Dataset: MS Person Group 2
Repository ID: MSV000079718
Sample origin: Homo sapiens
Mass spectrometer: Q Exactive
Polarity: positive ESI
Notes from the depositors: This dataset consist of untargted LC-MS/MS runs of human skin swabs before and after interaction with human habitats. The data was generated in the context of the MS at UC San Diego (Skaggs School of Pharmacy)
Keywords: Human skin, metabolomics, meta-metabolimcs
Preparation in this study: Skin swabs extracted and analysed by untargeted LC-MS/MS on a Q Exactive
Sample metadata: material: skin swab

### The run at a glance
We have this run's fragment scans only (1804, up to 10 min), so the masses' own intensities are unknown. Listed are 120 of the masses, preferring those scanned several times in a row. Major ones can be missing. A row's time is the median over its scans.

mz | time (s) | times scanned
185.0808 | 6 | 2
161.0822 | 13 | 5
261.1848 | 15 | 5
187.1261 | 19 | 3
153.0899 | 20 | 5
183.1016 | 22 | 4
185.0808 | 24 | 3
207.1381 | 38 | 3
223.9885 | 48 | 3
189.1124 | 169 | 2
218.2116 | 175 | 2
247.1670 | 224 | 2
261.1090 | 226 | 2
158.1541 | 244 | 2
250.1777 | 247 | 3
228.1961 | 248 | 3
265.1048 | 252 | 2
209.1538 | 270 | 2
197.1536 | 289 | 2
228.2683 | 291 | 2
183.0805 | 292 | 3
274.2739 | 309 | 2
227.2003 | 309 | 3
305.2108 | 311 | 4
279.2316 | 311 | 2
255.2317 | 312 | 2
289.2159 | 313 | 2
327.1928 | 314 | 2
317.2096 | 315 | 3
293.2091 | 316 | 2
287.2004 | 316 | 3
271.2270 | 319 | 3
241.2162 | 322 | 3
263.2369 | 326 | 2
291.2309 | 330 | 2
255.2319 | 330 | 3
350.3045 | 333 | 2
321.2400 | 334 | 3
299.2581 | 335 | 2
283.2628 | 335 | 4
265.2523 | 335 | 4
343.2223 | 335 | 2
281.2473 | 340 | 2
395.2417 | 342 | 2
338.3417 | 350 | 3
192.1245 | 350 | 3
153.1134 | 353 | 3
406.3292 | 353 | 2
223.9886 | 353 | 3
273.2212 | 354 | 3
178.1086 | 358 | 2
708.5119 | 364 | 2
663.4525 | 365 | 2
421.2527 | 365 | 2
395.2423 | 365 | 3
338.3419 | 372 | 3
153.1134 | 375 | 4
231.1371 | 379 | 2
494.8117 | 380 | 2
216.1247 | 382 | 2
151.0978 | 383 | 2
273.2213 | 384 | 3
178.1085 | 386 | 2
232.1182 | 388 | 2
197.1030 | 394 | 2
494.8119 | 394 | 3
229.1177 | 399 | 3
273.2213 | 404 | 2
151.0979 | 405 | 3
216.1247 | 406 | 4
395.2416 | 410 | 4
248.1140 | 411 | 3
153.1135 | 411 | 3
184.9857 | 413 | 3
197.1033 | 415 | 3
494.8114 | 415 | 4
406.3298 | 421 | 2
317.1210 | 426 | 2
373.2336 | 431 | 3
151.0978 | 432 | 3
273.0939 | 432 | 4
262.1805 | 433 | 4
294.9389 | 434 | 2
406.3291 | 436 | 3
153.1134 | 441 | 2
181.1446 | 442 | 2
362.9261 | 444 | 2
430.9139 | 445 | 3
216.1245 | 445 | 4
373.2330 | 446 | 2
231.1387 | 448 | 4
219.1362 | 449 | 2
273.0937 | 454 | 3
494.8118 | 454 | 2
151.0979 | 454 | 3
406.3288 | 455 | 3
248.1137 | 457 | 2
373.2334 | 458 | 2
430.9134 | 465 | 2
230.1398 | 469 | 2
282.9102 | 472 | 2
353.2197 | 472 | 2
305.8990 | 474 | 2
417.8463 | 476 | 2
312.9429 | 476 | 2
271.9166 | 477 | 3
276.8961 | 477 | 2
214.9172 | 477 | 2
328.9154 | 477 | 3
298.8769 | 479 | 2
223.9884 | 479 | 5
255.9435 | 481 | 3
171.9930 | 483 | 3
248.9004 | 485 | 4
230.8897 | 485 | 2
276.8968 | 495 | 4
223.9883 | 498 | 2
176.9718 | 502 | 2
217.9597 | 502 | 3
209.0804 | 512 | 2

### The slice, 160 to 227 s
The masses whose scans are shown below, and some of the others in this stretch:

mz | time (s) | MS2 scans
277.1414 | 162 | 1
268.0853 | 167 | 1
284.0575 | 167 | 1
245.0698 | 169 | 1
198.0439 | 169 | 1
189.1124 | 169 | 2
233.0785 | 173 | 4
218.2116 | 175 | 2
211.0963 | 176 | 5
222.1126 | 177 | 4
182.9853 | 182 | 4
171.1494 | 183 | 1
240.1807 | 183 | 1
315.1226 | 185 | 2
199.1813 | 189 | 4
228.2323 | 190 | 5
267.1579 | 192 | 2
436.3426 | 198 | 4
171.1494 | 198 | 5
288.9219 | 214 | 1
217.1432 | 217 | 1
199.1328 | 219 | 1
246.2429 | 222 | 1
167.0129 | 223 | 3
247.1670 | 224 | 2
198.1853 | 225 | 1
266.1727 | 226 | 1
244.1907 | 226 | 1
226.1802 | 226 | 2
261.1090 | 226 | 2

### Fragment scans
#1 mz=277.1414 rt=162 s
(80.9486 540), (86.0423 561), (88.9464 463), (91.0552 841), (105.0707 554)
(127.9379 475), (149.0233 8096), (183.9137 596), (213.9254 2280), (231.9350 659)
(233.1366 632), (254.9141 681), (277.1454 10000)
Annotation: Small ions: 105.0707 C8H9+, 91.0552 C7H7+.

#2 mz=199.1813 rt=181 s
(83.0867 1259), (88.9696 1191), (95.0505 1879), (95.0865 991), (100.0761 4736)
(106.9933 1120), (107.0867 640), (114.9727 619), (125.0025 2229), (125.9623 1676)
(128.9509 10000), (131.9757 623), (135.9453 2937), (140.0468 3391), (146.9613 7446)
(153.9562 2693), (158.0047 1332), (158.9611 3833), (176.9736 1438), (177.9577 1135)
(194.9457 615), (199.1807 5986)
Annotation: Tentative composition C11H23N2O+. This spectrum alone may not be enough to confirm it. Much of the strong signal is not assigned to this ion.

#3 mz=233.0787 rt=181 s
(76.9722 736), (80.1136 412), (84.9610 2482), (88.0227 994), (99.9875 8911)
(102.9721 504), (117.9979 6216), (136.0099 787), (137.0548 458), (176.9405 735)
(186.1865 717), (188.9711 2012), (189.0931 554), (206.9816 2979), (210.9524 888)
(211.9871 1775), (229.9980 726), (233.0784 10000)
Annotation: The ion is C11H14NaO4+. Another ion of the same compound would help confirm this. Much of the strong signal is not assigned to this ion.

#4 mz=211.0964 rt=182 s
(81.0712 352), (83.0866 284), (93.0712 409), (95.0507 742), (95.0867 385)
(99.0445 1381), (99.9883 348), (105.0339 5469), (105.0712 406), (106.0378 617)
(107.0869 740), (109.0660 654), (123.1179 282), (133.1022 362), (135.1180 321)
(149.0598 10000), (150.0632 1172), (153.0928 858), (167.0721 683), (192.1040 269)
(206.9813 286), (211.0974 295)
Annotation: [M+H]+ of C11H14O4; a weak lead is 2-(2-Hydroxyethoxy)ethyl benzoate, O=C(OCCOCCO)c1ccccc1 or something close to it. Class: Benzene and substituted derivatives.
Peaks:
99.0445 C5H7O2+
105.0339 C7H5O+
105.0712 C8H9+
109.0660 C7H9O+
149.0598 C9H9O2+ loss of C2H6O2
211.0974 C11H15O4+ (precursor)
Structure candidates for C11H14O4 [M+H]+, most likely first:
0.42 2-(2-Hydroxyethoxy)ethyl benzoate, O=C(OCCOCCO)c1ccccc1
0.58 not listed

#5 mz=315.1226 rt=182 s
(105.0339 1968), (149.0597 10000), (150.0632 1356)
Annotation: Likely Diethylene glycol dibenzoate, O=C(OCCOCCOC(=O)c1ccccc1)c1ccccc1 or a close isomer (C18H18O5, [M+H]+).
Peaks:
105.0339 C7H5O+
149.0597 C9H9O2+
Structure candidates for C18H18O5 [M+H]+, most likely first:
0.42 Diethylene glycol dibenzoate, O=C(OCCOCCOC(=O)c1ccccc1)c1ccccc1
0.58 not listed

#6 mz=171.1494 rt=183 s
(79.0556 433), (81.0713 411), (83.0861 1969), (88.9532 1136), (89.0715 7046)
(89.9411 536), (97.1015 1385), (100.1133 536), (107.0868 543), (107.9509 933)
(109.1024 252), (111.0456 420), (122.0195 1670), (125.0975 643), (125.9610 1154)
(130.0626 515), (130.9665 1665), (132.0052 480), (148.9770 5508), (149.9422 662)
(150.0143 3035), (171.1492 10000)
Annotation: Ion C9H19N2O+, likely [M+H]+ of C9H18N2O; structure open.

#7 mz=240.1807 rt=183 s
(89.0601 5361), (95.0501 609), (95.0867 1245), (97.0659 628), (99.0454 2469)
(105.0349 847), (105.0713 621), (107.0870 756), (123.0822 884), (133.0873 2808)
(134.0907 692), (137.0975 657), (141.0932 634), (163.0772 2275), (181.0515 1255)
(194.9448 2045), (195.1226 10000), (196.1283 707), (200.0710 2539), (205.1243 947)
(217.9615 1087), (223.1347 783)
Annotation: Tentative composition C10H26NO5+. This spectrum alone may not be enough to confirm it.
Peaks:
89.0601 C4H9O2+
95.0501 C6H7O+
95.0867 C7H11+
97.0659 C6H9O+
137.0975 C9H13O+
195.1226 C8H19O5+ loss of C2H7N
Structure candidates for C10H22O5 [M+NH4]+, most likely first:
0.36 3,6,9,12-Tetraoxatetradecan-1-ol, CCOCCOCCOCCOCCO
0.64 not listed

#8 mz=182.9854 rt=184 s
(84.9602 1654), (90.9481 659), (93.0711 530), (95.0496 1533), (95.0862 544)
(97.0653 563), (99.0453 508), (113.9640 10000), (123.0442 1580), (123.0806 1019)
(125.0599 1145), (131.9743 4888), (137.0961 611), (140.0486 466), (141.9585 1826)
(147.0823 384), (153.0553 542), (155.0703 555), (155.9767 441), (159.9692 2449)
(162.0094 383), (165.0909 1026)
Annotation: Likely iron adduct ion: FeC5H7N2O2+. A better scan would help confirm this.

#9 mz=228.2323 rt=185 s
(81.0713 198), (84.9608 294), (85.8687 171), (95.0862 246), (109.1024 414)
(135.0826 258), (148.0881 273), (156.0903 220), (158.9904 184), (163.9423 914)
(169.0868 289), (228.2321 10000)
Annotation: Tentative composition C14H30NO+.

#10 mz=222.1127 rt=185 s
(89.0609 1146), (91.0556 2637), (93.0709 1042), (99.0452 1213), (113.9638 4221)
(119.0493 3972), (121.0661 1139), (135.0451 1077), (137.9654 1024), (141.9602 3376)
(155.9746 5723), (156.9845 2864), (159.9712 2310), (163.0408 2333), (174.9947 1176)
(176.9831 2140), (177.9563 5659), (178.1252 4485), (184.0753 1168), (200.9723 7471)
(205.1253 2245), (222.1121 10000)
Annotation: The ion is C12H16NO3+. A better scan would help confirm this. Much of the strong signal is not assigned to this ion.

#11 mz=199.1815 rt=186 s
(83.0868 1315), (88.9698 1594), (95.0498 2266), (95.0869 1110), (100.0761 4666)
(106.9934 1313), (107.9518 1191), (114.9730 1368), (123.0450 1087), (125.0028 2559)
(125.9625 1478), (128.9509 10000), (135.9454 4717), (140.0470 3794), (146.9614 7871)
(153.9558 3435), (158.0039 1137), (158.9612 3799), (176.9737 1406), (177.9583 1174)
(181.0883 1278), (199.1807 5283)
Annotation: Tentative composition C11H23N2O+. This spectrum alone may not be enough to confirm it. Much of the strong signal is not assigned to this ion.

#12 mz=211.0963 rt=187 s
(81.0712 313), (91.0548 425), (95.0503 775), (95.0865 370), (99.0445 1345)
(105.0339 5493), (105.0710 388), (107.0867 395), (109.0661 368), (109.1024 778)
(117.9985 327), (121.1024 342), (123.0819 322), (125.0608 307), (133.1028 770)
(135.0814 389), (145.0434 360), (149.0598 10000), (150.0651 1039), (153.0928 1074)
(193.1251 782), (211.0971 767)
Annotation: Tentatively 2-(2-Hydroxyethoxy)ethyl benzoate, O=C(OCCOCCO)c1ccccc1 (C11H14O4, [M+H]+). Class: Benzene and substituted derivatives. A better scan would help confirm this.
Peaks:
91.0548 C7H7+
95.0503 C6H7O+
99.0445 C5H7O2+
105.0339 C7H5O+
109.1024 C8H13+
149.0598 C9H9O2+ loss of C2H6O2
211.0971 C11H15O4+ (precursor)
Structure candidates for C11H14O4 [M+H]+, most likely first:
0.70 2-(2-Hydroxyethoxy)ethyl benzoate, O=C(OCCOCCO)c1ccccc1
0.30 not listed

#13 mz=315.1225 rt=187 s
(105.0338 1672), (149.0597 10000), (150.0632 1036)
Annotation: Likely Diethylene glycol dibenzoate, O=C(OCCOCCOC(=O)c1ccccc1)c1ccccc1 or a close isomer (C18H18O5, [M+H]+).
Peaks:
105.0338 C7H5O+
149.0597 C9H9O2+
Structure candidates for C18H18O5 [M+H]+, most likely first:
0.42 Diethylene glycol dibenzoate, O=C(OCCOCCOC(=O)c1ccccc1)c1ccccc1
0.58 not listed

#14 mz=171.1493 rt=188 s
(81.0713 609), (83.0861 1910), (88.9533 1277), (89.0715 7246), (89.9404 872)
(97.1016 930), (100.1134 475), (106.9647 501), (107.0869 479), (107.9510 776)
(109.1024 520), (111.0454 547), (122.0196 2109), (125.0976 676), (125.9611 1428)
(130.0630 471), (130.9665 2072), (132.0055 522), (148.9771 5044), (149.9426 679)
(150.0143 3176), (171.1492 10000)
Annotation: The ion is C9H19N2O+. A better scan would help confirm this.

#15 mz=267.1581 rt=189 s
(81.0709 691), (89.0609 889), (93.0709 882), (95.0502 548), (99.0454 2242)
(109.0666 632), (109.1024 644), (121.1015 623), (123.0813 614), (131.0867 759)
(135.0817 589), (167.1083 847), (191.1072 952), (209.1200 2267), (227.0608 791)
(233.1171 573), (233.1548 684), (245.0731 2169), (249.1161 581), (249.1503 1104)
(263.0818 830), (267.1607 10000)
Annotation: The ion is C15H23O4+. A better scan would help confirm this.

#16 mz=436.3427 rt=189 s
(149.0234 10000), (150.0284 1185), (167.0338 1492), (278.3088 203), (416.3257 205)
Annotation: Ion C26H46NO4+, likely [M+NH4]+ of C26H42O4; structure open. Class: Benzene and substituted derivatives.
Peaks:
149.0234 C8H5O3+
167.0338 C8H7O4+
Structure candidates for C26H42O4 [M+NH4]+, most likely first:
0.10 Dinonyl phthalate, CCCCCCCCCOC(=O)c1ccccc1C(=O)OCCCCCCCCC
0.03 dinonan-2-yl benzene-1,3-dicarboxylate, CCCCCCCC(C)OC(=O)c1cccc(C(=O)OC(C)CCCCCCC)c1
0.03 Di(2,6-dimethyl-4-heptyl) phthalate, CC(C)CC(CC(C)C)OC(=O)c1ccccc1C(=O)OC(CC(C)C)CC(C)C
0.84 not listed

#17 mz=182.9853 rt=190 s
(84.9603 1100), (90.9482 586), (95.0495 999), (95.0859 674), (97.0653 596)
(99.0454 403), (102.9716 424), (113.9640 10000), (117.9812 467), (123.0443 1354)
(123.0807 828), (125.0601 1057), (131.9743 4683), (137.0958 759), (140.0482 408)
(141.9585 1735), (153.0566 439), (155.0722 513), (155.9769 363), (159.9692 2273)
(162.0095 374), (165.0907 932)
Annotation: Likely inorganic or metal-containing ion.

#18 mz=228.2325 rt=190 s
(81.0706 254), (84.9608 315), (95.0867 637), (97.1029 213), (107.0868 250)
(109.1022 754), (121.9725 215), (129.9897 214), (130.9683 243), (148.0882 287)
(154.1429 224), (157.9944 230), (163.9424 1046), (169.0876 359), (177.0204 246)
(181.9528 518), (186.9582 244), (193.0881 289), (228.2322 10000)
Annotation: Tentative composition C14H30NO+.

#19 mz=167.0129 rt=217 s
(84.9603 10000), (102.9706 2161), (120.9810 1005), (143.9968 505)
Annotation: Likely inorganic or metal-containing ion.

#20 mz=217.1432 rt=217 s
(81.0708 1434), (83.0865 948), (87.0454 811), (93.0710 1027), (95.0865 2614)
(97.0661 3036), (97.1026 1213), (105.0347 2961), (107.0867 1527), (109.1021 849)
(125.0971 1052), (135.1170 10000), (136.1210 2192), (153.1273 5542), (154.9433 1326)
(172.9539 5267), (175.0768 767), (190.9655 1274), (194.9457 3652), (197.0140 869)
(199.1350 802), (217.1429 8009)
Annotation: [M+H]+ of C11H20O4, probably Undecanedioic acid, O=C(O)CCCCCCCCCC(=O)O. Class: Fatty Acyls.
Peaks:
81.0708 C6H9+
83.0865 C6H11+
93.0710 C7H9+
95.0865 C7H11+
105.0347 C7H5O+
107.0867 C8H11+
109.1021 C8H13+
125.0971 C8H13O+ loss of C3H8O3
135.1170 C10H15+
153.1273 C10H17O+ loss of CH2O2 + H2O
217.1429 C11H21O4+ (precursor)
Structure candidates for C11H20O4 [M+H]+, most likely first:
0.84 Undecanedioic acid, O=C(O)CCCCCCCCCC(=O)O
0.16 not listed

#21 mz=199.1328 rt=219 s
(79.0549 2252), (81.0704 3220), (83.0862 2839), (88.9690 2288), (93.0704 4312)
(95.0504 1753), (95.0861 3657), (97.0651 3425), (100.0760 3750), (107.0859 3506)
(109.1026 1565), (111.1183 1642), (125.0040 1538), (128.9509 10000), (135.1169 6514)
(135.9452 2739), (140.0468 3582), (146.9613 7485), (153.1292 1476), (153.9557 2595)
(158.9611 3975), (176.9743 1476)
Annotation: Comes out with scan 20, and the two masses fit one molecule, C11H20O4, as [M+H]+ there and [M+H-H2O]+ here. So this ion is probably C11H19O3+.

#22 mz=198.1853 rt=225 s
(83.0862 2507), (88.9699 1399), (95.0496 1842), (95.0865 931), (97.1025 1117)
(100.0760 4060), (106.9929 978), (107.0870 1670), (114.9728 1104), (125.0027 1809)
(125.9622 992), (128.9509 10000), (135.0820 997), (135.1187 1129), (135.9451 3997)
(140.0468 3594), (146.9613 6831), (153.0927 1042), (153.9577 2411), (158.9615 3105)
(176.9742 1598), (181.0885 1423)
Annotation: Tentative composition C12H24NO+. This spectrum alone may not be enough to confirm it. Much of the strong signal is not assigned to this ion.

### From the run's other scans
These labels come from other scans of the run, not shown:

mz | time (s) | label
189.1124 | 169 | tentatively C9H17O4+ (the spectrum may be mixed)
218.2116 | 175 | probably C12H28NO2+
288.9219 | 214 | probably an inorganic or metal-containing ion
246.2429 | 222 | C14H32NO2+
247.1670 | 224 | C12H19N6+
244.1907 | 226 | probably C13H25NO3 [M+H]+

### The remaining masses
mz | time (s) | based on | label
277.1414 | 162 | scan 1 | unknown
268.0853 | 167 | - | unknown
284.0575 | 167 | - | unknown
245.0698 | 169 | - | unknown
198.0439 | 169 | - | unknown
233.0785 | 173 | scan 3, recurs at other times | probably C11H14NaO4+ (the spectrum may be mixed) (perhaps background, or a peak's tail)
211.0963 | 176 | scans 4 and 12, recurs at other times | tentatively 2-(2-Hydroxyethoxy)ethyl benzoate or an isomer, C11H14O4 [M+H]+, usually a lab contaminant (perhaps background, or a peak's tail)
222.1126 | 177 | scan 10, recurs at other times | probably C12H16NO3+ (the spectrum may be mixed) (perhaps background, or a peak's tail)
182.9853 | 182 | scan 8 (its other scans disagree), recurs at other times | probably an iron adduct ion (perhaps background, or a peak's tail)
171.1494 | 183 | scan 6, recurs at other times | probably C9H18N2O [M+H]+ (perhaps background, or a peak's tail)
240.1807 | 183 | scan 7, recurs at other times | tentatively C10H26NO5+ (perhaps background, or a peak's tail)
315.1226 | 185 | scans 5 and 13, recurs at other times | likely Diethylene glycol dibenzoate or an isomer, C18H18O5 [M+H]+, usually a lab contaminant (perhaps background, or a peak's tail)
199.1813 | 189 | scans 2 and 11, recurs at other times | tentatively C11H23N2O+ (the spectrum may be mixed) (perhaps background, or a peak's tail)
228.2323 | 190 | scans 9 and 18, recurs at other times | tentatively C14H30NO+ (perhaps background, or a peak's tail)
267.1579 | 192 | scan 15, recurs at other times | probably C15H23O4+ (perhaps background, or a peak's tail)
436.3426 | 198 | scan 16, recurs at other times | probably C26H42O4 [M+NH4]+ (perhaps background, or a peak's tail)
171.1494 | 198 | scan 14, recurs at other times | probably C9H19N2O+ (perhaps background, or a peak's tail)
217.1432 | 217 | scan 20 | likely Undecanedioic acid, C11H20O4 [M+H]+
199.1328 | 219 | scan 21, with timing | probably [M+H-H2O]+ of the molecule that gives 217.1432 (likely Undecanedioic acid)
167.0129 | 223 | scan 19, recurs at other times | probably an inorganic or metal-containing ion (perhaps background, or a peak's tail)
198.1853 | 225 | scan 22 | tentatively C12H24NO+ (the spectrum may be mixed)
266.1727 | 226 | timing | probably [M+Na]+ of the molecule that gives 244.1907 (C13H25NO3)
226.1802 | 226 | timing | probably [M+H-H2O]+ of the molecule that gives 244.1907 (C13H25NO3)
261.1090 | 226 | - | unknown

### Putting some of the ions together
- At 217 s, 2 masses probably come from one molecule, likely Undecanedioic acid (C11H20O4): 217.1432 [M+H]+ and 199.1328 [M+H-H2O]+.
- At 226 s, 3 masses probably come from one molecule, C13H25NO3: 244.1907 [M+H]+, 266.1727 [M+Na]+ and 226.1802 [M+H-H2O]+.